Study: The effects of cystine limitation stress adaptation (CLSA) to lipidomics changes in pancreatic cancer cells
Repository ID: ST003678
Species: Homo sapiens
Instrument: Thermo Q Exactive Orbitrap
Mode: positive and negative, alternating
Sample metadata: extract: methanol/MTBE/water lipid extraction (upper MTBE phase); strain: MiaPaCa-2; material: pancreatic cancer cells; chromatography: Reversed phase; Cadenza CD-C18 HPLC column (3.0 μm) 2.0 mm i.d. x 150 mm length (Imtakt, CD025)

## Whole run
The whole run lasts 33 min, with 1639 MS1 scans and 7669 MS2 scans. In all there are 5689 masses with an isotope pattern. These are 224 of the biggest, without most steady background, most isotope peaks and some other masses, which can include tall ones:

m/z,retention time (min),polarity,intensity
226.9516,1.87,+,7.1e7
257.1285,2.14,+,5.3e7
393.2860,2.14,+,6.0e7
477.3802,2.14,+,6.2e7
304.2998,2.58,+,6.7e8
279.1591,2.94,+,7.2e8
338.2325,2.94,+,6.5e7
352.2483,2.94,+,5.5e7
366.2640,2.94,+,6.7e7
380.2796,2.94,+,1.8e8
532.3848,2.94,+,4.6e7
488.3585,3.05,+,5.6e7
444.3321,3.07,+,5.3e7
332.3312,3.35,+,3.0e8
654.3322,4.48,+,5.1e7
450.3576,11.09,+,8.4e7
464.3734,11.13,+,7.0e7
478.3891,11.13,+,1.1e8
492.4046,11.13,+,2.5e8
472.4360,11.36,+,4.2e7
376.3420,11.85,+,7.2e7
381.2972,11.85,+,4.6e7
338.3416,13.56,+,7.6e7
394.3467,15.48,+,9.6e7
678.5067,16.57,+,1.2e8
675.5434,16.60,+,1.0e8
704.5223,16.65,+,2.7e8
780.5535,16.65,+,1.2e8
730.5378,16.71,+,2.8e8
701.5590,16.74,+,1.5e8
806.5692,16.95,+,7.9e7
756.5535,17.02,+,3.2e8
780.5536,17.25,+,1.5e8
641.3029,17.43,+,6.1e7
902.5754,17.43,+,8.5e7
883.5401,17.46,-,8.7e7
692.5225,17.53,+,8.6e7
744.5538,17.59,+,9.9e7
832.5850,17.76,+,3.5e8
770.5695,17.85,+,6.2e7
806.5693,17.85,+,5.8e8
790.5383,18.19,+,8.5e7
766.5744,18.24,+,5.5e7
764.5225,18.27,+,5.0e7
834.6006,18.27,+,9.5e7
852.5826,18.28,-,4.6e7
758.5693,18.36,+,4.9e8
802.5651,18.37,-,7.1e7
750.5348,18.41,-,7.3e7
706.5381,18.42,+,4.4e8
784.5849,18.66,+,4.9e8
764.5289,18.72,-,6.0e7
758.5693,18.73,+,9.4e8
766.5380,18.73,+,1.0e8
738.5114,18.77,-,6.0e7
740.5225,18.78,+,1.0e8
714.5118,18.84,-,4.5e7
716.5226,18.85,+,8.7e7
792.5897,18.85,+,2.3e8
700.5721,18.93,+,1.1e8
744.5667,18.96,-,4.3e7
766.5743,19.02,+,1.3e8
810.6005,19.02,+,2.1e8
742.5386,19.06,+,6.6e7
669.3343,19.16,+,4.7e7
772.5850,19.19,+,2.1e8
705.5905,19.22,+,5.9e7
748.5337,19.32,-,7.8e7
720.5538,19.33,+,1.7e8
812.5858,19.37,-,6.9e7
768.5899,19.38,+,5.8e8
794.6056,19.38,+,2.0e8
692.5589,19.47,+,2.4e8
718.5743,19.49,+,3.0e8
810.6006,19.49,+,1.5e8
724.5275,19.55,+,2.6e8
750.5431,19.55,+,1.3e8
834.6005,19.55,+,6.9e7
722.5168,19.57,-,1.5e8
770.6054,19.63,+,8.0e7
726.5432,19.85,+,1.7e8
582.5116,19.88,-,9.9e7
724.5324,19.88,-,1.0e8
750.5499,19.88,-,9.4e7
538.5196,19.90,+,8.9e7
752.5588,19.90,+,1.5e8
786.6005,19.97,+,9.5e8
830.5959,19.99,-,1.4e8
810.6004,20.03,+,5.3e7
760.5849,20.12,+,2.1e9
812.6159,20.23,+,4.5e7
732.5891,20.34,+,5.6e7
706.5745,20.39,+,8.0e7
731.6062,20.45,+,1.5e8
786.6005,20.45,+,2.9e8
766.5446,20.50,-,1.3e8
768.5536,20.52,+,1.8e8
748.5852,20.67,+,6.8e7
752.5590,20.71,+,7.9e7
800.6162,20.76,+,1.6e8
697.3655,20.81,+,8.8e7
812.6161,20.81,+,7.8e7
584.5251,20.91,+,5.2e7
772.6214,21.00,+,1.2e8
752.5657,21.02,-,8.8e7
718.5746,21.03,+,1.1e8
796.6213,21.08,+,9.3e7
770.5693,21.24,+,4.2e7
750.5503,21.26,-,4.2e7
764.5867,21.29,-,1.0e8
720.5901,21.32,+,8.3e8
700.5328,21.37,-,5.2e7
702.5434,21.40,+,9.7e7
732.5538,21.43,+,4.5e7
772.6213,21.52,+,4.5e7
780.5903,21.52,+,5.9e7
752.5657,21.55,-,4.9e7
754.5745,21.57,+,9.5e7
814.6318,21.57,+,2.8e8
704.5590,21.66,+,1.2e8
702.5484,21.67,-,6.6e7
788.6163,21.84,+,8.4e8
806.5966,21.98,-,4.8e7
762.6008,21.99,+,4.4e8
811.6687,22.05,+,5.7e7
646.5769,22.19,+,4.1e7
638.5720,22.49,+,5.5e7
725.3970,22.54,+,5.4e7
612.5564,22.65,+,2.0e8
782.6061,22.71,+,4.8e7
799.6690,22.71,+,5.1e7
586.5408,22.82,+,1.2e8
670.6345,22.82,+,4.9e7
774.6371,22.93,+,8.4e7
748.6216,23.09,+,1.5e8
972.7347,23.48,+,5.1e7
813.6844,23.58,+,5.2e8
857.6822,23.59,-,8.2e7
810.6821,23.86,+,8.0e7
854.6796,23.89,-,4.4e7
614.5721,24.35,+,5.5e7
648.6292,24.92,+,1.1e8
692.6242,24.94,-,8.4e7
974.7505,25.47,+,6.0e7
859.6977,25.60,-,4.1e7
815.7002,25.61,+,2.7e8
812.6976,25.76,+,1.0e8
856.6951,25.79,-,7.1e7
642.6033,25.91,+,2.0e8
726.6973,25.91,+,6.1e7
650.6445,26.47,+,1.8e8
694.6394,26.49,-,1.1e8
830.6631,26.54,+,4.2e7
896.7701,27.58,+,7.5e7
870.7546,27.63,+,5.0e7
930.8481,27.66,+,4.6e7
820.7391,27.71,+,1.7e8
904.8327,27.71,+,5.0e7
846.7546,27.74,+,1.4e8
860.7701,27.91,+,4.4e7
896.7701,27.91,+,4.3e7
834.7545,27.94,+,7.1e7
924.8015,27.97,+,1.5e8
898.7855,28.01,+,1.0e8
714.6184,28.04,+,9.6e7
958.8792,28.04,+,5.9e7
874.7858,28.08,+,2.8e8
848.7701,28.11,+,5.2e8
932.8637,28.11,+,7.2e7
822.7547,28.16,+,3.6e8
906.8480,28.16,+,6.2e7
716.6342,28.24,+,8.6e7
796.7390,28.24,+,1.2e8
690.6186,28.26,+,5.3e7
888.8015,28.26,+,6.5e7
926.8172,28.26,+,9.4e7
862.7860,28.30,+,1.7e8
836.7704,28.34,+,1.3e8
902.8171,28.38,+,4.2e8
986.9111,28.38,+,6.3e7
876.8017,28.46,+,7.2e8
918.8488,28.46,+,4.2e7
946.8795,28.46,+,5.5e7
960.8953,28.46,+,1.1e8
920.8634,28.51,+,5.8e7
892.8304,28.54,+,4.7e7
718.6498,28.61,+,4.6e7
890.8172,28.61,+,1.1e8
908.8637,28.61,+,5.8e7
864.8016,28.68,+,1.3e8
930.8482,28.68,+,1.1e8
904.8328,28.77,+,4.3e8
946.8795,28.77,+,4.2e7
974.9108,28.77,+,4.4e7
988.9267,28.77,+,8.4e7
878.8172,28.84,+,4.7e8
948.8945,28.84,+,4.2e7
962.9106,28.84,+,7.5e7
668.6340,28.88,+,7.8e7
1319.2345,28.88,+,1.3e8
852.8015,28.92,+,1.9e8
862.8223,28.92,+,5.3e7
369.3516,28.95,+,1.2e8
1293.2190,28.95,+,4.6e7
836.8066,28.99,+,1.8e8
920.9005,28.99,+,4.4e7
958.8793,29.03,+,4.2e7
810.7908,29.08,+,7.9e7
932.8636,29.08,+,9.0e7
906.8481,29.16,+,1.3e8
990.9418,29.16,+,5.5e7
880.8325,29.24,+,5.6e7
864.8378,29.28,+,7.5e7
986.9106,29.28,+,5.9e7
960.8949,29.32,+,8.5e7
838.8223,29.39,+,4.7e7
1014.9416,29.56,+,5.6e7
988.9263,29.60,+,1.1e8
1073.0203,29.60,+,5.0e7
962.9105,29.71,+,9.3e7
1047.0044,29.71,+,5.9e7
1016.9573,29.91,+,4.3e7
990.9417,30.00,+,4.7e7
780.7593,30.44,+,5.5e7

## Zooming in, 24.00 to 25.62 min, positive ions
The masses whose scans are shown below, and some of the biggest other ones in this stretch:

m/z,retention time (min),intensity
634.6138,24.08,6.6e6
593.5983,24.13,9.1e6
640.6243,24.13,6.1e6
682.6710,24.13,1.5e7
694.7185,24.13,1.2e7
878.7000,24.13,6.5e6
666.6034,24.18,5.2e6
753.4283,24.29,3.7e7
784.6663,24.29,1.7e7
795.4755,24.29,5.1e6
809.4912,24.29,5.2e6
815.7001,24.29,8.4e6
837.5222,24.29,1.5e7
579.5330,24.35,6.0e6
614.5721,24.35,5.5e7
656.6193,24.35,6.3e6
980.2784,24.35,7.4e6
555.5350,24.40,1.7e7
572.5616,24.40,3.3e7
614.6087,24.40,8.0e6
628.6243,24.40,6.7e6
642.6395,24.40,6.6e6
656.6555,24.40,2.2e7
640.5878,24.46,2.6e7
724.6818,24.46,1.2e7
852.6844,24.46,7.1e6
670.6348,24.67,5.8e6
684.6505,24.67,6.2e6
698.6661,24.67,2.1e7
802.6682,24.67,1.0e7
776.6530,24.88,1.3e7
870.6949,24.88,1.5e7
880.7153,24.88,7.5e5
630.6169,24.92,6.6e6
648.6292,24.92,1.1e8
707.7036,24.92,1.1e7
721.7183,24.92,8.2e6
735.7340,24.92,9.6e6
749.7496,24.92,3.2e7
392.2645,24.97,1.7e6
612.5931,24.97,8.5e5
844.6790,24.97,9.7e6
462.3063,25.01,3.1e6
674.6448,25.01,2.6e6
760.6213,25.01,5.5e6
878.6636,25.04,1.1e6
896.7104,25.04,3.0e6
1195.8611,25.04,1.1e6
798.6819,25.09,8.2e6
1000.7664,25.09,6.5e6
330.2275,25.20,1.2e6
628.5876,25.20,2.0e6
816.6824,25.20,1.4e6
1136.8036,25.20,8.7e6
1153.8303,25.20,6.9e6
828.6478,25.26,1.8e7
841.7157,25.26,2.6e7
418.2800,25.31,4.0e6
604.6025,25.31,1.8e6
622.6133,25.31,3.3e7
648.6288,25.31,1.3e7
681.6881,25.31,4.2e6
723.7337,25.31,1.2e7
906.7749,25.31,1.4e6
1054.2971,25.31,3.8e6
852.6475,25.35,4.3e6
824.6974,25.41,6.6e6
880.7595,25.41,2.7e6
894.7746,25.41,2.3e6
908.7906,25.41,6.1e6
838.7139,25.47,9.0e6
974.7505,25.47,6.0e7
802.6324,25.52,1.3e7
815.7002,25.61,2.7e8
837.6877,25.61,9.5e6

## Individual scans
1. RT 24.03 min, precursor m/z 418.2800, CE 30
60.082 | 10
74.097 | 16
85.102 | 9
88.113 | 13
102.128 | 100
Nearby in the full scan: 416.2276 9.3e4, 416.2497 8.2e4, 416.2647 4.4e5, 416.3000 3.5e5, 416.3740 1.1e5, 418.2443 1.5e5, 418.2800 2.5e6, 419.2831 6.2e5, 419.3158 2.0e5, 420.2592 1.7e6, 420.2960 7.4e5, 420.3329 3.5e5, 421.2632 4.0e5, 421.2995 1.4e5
Tentative composition C21H40NO7+. The call may need more than this one scan.
Fragment ions: 85.102 C6H13+

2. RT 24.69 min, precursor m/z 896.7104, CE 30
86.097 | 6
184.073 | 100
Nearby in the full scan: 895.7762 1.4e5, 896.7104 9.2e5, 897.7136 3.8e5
Likely the lipid PC 44:3 (C52H98NO8P, [M+H]+).
Fragment ions: 86.097 C5H12N+ | 184.073 C5H15NO4P+

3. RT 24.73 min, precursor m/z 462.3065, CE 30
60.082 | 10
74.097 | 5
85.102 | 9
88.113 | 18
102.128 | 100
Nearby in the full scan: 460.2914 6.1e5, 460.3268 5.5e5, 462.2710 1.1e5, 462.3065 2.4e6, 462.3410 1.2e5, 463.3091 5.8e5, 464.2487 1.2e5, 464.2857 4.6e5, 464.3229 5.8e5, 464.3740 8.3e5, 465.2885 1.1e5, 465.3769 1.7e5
Tentative formulas, best first: C23H44NO8+ 0.88. Low-mass fragments fit 102.128 C6H16N+, 88.113 C5H14N+, 85.102 C6H13+, 74.097 C4H12N+, 60.082 C3H10N+.

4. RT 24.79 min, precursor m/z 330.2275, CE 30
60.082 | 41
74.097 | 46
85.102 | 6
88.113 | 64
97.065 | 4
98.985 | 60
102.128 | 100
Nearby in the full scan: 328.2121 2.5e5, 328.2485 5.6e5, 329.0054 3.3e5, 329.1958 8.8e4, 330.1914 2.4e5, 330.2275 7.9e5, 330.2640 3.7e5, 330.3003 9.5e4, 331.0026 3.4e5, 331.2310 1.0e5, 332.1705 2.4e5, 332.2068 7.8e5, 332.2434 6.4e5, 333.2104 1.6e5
Tentative composition C17H32NO5+. Another ion of the same compound would help confirm this. The spectrum may be mixed.
Fragment ions: 60.082 C3H10N+ | 74.097 C4H12N+ | 85.102 C6H13+ | 88.113 C5H14N+ | 97.065 C6H9O+ | 102.128 C6H16N+

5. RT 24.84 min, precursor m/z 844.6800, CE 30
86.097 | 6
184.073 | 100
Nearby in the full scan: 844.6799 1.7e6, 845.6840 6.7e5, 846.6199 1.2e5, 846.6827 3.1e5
C48H95NO8P+; most likely C48H94NO8P as [M+H]+. No structure assigned. Likely class: Glycerophospholipids.
Fragment ions: 86.097 C5H12N+ | 184.073 C5H15NO4P+

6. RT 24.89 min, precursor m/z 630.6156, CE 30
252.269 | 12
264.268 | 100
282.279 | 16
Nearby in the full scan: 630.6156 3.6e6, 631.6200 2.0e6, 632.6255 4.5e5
Lipid: Cer 18:1;O2/24:1 (C42H81NO3, [M+H-H2O]+). Double-bond positions are not determined.
Fragment ions: 252.269 C17H34N+ | 264.268 C18H34N+ | 282.279 C18H36NO+

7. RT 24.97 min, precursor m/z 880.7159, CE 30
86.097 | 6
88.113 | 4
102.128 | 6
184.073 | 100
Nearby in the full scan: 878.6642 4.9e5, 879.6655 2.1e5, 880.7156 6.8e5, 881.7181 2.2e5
[M+H]+ of PC O-44:4, C52H98NO7P (rule-based lipid annotation). Sum composition; the individual chains are not resolved.
Fragment ions: 86.097 C5H12N+ | 102.128 C6H16N+ | 184.073 C5H15NO4P+

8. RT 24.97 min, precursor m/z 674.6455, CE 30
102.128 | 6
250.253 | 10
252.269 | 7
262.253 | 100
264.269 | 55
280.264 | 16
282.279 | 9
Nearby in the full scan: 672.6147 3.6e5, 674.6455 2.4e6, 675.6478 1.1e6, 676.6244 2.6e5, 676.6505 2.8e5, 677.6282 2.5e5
Lipid: Cer 44:3;O2 (C44H83NO3, [M+H]+).
Fragment ions: 102.128 C6H16N+ | 250.253 C17H32N+ | 252.269 C17H34N+ | 262.253 C18H32N+ | 264.269 C18H34N+ | 280.264 C18H34NO+ | 282.279 C18H36NO+

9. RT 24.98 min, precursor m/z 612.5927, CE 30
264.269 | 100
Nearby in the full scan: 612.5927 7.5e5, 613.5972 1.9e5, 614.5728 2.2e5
Tentative composition C38H78NO4+.
Fragment ions: 264.269 C18H34N+

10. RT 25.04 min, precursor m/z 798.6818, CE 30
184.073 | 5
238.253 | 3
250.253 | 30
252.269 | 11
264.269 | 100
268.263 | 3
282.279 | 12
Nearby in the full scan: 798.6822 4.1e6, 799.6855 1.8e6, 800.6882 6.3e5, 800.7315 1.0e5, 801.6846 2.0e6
Fragments are those of a hexosylceramide. Mass fits HexCer 18:1;O2/23:0, C47H91NO8, as [M+H]+. Double-bond positions are not determined.
Fragment ions: 250.253 C17H32N+ | 252.269 C17H34N+ | 264.269 C18H34N+ | 282.279 C18H36NO+

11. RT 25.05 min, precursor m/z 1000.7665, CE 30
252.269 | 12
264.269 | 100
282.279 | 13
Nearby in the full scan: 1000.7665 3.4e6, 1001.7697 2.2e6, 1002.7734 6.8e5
C56H106NO13+; most likely C56H105NO13 as [M+H]+. No structure assigned. Likely class: Sphingolipids.
Fragment ions: 252.269 C17H34N+ | 264.269 C18H34N+ | 282.279 C18H36NO+

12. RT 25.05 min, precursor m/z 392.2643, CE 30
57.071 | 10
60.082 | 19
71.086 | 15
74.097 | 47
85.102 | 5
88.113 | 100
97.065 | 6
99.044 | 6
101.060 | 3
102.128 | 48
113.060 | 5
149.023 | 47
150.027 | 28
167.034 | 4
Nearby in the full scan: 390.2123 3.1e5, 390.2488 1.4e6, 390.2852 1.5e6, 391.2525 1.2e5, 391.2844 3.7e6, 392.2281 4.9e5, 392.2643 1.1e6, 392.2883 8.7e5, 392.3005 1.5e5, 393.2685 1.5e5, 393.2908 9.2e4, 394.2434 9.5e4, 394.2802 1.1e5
Low-mass fragments fit 102.128 C6H16N+, 99.044 C5H7O2+, 97.065 C6H9O+, 88.113 C5H14N+, 85.102 C6H13+, 74.097 C4H12N+, 71.086 C5H11+, 60.082 C3H10N+, 57.071 C4H9+. The spectrum may be mixed.

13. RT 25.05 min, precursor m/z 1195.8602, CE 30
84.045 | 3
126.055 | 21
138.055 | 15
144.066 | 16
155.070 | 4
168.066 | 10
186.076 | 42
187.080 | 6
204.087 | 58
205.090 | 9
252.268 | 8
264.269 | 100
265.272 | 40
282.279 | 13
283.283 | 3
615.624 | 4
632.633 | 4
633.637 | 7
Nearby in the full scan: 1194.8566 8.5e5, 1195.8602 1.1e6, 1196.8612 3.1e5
Tentatively CCCCCCCCCCCCCC=CC(O)C(COC1OC(CO)C(OC2OC(CO)C(O)C(OC3OC(CO)C(O)C(O)C3NC(C)=O)C2O)C(O)C1O)NC(=O)CCCCCCCCCCCCCCCCCCCCCCC or a related isomer (C62H116N2O18, [M+NH4]+). What was isolated is the M+1 isotope of that ion.

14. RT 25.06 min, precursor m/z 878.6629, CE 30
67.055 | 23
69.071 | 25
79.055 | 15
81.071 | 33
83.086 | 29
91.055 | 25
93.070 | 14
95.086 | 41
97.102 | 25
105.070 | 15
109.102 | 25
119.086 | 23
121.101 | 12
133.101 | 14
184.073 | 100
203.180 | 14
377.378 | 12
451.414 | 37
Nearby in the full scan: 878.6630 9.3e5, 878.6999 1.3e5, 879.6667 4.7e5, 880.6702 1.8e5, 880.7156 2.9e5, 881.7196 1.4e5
Formula only (level 4): ion C51H93NO8P+; adduct uncertain.
Fragment ions: 67.055 C5H7+ | 69.071 C5H9+ | 79.055 C6H7+ | 81.071 C6H9+ | 83.086 C6H11+ | 91.055 C7H7+ | 93.070 C7H9+ | 95.086 C7H11+ | 97.102 C7H13+ | 105.070 C8H9+ | 109.102 C8H13+ | 119.086 C9H11+ | 121.101 C9H13+ | 133.101 C10H13+ | 184.073 C5H15NO4P+ | 203.180 C15H23+ | 377.378 C26H49O+ | 451.414 C29H55O3+

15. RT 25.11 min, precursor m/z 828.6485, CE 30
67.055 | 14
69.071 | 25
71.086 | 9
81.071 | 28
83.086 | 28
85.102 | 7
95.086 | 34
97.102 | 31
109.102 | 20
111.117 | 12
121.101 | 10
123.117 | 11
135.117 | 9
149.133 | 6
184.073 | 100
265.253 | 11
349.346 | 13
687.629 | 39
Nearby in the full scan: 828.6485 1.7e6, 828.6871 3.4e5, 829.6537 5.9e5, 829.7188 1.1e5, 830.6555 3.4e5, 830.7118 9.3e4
Ion formula C47H91NO8P+; adduct and structure open. Likely class: Glycerophospholipids.
Fragment ions: 67.055 C5H7+ | 69.071 C5H9+ | 71.086 C5H11+ | 81.071 C6H9+ | 83.086 C6H11+ | 85.102 C6H13+ | 95.086 C7H11+ | 97.102 C7H13+ | 109.102 C8H13+ | 111.117 C8H15+ | 121.101 C9H13+ | 123.117 C9H15+ | 135.117 C10H15+ | 149.133 C11H17+ | 184.073 C5H15NO4P+ | 265.253 C18H33O+ | 349.346 C24H45O+ | 687.629 C45H83O4+ loss of C2H8NO4P

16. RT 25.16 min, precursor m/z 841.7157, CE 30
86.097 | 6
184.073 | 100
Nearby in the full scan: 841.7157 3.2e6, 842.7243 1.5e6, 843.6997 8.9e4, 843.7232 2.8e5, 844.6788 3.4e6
[M+H]+ of SM 44:2;O2, C49H97N2O6P (rule-based lipid annotation). Only the total of carbons and double bonds is known.
Fragment ions: 86.097 C5H12N+ | 184.073 C5H15NO4P+

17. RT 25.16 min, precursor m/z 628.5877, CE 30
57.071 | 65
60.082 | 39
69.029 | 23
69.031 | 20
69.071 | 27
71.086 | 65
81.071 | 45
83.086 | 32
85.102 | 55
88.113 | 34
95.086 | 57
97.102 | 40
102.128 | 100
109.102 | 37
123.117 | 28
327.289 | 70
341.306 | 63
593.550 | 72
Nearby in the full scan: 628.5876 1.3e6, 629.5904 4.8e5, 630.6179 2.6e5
Ion formula C38H78NO5+; adduct and structure open.
Fragment ions: 57.071 C4H9+ | 69.071 C5H9+ | 71.086 C5H11+ | 81.071 C6H9+ | 83.086 C6H11+ | 85.102 C6H13+ | 95.086 C7H11+ | 97.102 C7H13+ | 109.102 C8H13+ | 123.117 C9H15+ | 327.289 C20H39O3+ | 341.306 C21H41O3+ | 593.550 C38H73O4+ loss of H2O + NH3

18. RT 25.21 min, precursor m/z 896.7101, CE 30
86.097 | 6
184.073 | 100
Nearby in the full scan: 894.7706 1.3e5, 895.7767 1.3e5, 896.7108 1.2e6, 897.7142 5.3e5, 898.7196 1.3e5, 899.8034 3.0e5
Fragments are those of a phosphatidylcholine. Mass fits PC 44:3, C52H98NO8P, as [M+H]+.
Fragment ions: 86.097 C5H12N+ | 184.073 C5H15NO4P+

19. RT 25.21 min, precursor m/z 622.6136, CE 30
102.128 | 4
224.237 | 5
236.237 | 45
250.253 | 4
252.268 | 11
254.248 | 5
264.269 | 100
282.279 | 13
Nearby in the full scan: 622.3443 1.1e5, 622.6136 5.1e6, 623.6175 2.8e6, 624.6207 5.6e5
ceramide; Cer 40:1;O2; C40H79NO3; [M+H]+. Only the total of carbons and double bonds is known.
Fragment ions: 102.128 C6H16N+ | 224.237 C15H30N+ | 236.237 C16H30N+ | 252.268 C17H34N+ | 254.248 C16H32NO+ | 264.269 C18H34N+ | 282.279 C18H36NO+

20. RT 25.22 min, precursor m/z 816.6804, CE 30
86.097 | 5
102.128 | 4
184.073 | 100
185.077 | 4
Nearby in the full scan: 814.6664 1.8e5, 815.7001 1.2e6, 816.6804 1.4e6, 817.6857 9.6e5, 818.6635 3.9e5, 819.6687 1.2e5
Lipid: PC O-39:1 (C47H94NO7P, [M+H]+). Only the total of carbons and double bonds is known.
Fragment ions: 86.097 C5H12N+ | 184.073 C5H15NO4P+

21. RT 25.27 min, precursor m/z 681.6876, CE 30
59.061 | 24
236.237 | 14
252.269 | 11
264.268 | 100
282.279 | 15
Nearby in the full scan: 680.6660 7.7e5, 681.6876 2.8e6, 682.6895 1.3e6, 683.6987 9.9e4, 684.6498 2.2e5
Formula only (level 4): C43H88N2O3, [M+H]+.
Fragment ions: 59.061 C2H7N2+ | 236.237 C16H30N+ | 252.269 C17H34N+ | 264.268 C18H34N+ | 282.279 C18H36NO+

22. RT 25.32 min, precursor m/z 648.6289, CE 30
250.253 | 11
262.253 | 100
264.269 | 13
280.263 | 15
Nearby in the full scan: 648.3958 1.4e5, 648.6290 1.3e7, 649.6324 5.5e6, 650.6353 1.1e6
C42H82NO3+; most likely C42H81NO3 as [M+H]+. No structure assigned. Likely class: Fatty Acyls.
Fragment ions: 250.253 C17H32N+ | 262.253 C18H32N+ | 264.269 C18H34N+ | 280.263 C18H34NO+

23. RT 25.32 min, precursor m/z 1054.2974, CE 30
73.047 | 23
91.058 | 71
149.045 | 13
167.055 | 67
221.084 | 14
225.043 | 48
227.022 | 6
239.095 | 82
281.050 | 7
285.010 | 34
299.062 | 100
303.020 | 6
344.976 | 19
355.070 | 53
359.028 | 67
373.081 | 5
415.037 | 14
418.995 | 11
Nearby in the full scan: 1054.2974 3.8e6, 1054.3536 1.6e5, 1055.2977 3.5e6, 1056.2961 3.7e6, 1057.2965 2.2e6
Reads as siloxane background ion.

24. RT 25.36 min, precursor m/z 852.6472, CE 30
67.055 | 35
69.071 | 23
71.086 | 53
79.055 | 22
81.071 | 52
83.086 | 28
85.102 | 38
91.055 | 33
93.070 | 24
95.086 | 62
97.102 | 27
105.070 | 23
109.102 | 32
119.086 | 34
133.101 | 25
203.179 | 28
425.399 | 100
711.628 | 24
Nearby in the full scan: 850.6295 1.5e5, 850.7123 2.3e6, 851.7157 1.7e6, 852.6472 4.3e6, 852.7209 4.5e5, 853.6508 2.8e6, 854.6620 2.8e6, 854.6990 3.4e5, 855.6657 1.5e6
Ion formula C49H91NO8P+; adduct and structure open. Likely class: Glycerophospholipids.
Fragment ions: 67.055 C5H7+ | 69.071 C5H9+ | 71.086 C5H11+ | 79.055 C6H7+ | 81.071 C6H9+ | 83.086 C6H11+ | 85.102 C6H13+ | 91.055 C7H7+ | 93.070 C7H9+ | 95.086 C7H11+ | 97.102 C7H13+ | 105.070 C8H9+ | 109.102 C8H13+ | 119.086 C9H11+ | 133.101 C10H13+ | 203.179 C15H23+ | 425.399 C27H53O3+ | 711.628 C47H83O4+ loss of C2H8NO4P

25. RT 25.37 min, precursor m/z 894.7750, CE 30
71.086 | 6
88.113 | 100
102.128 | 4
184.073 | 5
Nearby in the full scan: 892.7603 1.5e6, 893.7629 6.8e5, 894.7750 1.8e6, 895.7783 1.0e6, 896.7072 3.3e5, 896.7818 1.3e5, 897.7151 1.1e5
Low-mass fragments fit 88.113 C5H14N+, 71.086 C5H11+.

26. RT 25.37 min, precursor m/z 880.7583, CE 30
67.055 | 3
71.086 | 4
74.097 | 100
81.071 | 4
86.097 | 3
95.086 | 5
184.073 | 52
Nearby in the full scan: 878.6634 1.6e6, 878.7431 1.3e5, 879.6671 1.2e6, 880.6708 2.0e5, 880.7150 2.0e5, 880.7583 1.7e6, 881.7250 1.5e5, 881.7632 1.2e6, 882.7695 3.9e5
Low-mass fragments fit 95.086 C7H11+, 74.097 C4H12N+.

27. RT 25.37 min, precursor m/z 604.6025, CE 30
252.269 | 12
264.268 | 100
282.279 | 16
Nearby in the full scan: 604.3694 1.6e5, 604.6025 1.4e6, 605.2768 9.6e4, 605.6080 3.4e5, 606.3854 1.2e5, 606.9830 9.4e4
Fragments are those of a ceramide. Mass fits Cer 18:1;O2/22:0, C40H79NO3, as [M+H-H2O]+.
Fragment ions: 252.269 C17H34N+ | 264.268 C18H34N+ | 282.279 C18H36NO+

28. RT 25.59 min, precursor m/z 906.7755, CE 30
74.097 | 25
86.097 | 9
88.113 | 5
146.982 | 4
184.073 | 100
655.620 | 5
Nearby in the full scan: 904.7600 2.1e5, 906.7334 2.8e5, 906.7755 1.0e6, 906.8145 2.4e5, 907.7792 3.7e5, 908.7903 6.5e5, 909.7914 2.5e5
Low-mass fragments fit 88.113 C5H14N+, 86.097 C5H12N+, 74.097 C4H12N+.

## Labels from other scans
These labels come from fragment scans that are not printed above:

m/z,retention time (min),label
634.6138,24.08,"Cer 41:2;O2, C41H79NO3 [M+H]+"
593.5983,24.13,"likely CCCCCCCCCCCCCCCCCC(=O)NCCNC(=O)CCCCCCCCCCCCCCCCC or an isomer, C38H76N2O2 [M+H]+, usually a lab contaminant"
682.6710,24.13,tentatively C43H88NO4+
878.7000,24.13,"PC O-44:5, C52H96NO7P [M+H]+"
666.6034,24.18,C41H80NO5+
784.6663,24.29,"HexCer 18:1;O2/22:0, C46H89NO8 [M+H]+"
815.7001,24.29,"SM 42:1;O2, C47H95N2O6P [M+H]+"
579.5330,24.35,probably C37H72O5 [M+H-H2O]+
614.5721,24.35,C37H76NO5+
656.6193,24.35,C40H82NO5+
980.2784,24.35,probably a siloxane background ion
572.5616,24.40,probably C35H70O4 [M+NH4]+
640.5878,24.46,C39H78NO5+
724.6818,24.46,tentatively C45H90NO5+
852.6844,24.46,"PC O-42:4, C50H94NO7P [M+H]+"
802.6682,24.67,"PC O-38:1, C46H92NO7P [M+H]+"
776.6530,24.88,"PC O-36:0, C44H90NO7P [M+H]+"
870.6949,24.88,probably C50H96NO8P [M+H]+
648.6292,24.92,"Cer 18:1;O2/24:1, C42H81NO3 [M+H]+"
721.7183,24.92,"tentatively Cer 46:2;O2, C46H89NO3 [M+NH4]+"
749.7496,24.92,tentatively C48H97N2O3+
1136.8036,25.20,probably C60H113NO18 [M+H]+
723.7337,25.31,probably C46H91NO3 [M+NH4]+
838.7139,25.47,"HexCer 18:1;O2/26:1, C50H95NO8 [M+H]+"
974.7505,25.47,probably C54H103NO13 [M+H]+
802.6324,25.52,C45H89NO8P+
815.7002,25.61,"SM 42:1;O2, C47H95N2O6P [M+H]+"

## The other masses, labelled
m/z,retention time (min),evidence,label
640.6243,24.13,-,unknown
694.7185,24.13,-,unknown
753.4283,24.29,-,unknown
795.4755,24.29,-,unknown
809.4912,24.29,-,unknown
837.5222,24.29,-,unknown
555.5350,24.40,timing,probably [M+H]+ of the molecule that gives 572.5616 (C35H70O4)
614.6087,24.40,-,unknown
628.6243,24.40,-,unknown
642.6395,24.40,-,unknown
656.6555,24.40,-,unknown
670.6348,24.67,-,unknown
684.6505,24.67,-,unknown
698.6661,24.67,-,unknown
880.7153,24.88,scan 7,"PC O-44:4, C52H98NO7P [M+H]+"
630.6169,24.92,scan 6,"Cer 18:1;O2/24:1, C42H81NO3 [M+H-H2O]+"
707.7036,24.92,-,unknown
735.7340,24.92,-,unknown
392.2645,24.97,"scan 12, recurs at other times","unknown (perhaps background, or a peak's tail)"
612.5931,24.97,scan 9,tentatively C38H78NO4+
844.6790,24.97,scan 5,probably C48H94NO8P [M+H]+
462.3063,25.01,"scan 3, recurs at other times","unknown (perhaps background, or a peak's tail)"
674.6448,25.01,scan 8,"Cer 44:3;O2, C44H83NO3 [M+H]+"
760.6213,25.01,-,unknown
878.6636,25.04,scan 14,C51H93NO8P+
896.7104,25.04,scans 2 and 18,"likely PC 44:3, C52H98NO8P [M+H]+"
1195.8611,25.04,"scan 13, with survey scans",probably an isotope peak of 1194.8579
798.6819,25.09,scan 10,"HexCer 18:1;O2/23:0, C47H91NO8 [M+H]+"
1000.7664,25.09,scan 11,probably C56H105NO13 [M+H]+
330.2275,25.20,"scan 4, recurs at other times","tentatively C17H32NO5+ (the spectrum may be mixed) (perhaps background, or a peak's tail)"
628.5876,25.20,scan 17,C38H78NO5+
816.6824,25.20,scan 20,"PC O-39:1, C47H94NO7P [M+H]+"
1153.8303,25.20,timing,probably [M+NH4]+ of the molecule that gives 1136.8036 (C60H113NO18)
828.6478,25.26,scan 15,C47H91NO8P+
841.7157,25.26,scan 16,"SM 44:2;O2, C49H97N2O6P [M+H]+"
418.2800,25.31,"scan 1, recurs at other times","tentatively C21H40NO7+ (perhaps background, or a peak's tail)"
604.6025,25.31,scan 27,"Cer 18:1;O2/22:0, C40H79NO3 [M+H-H2O]+"
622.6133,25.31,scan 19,"Cer 40:1;O2, C40H79NO3 [M+H]+"
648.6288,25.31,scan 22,probably C42H81NO3 [M+H]+
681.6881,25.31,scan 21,probably C43H88N2O3 [M+H]+
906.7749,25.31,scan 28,unknown
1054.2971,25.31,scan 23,probably a siloxane background ion
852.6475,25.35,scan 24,C49H91NO8P+
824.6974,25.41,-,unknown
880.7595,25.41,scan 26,unknown
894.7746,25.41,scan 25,unknown
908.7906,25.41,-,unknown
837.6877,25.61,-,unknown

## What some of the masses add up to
- At 24.40 min, 2 masses probably come from one molecule, C35H70O4: 572.5616 [M+NH4]+ and 555.5350 [M+H]+.
- At 25.20 min, 2 masses probably come from one molecule, C60H113NO18: 1136.8036 [M+H]+ and 1153.8303 [M+NH4]+.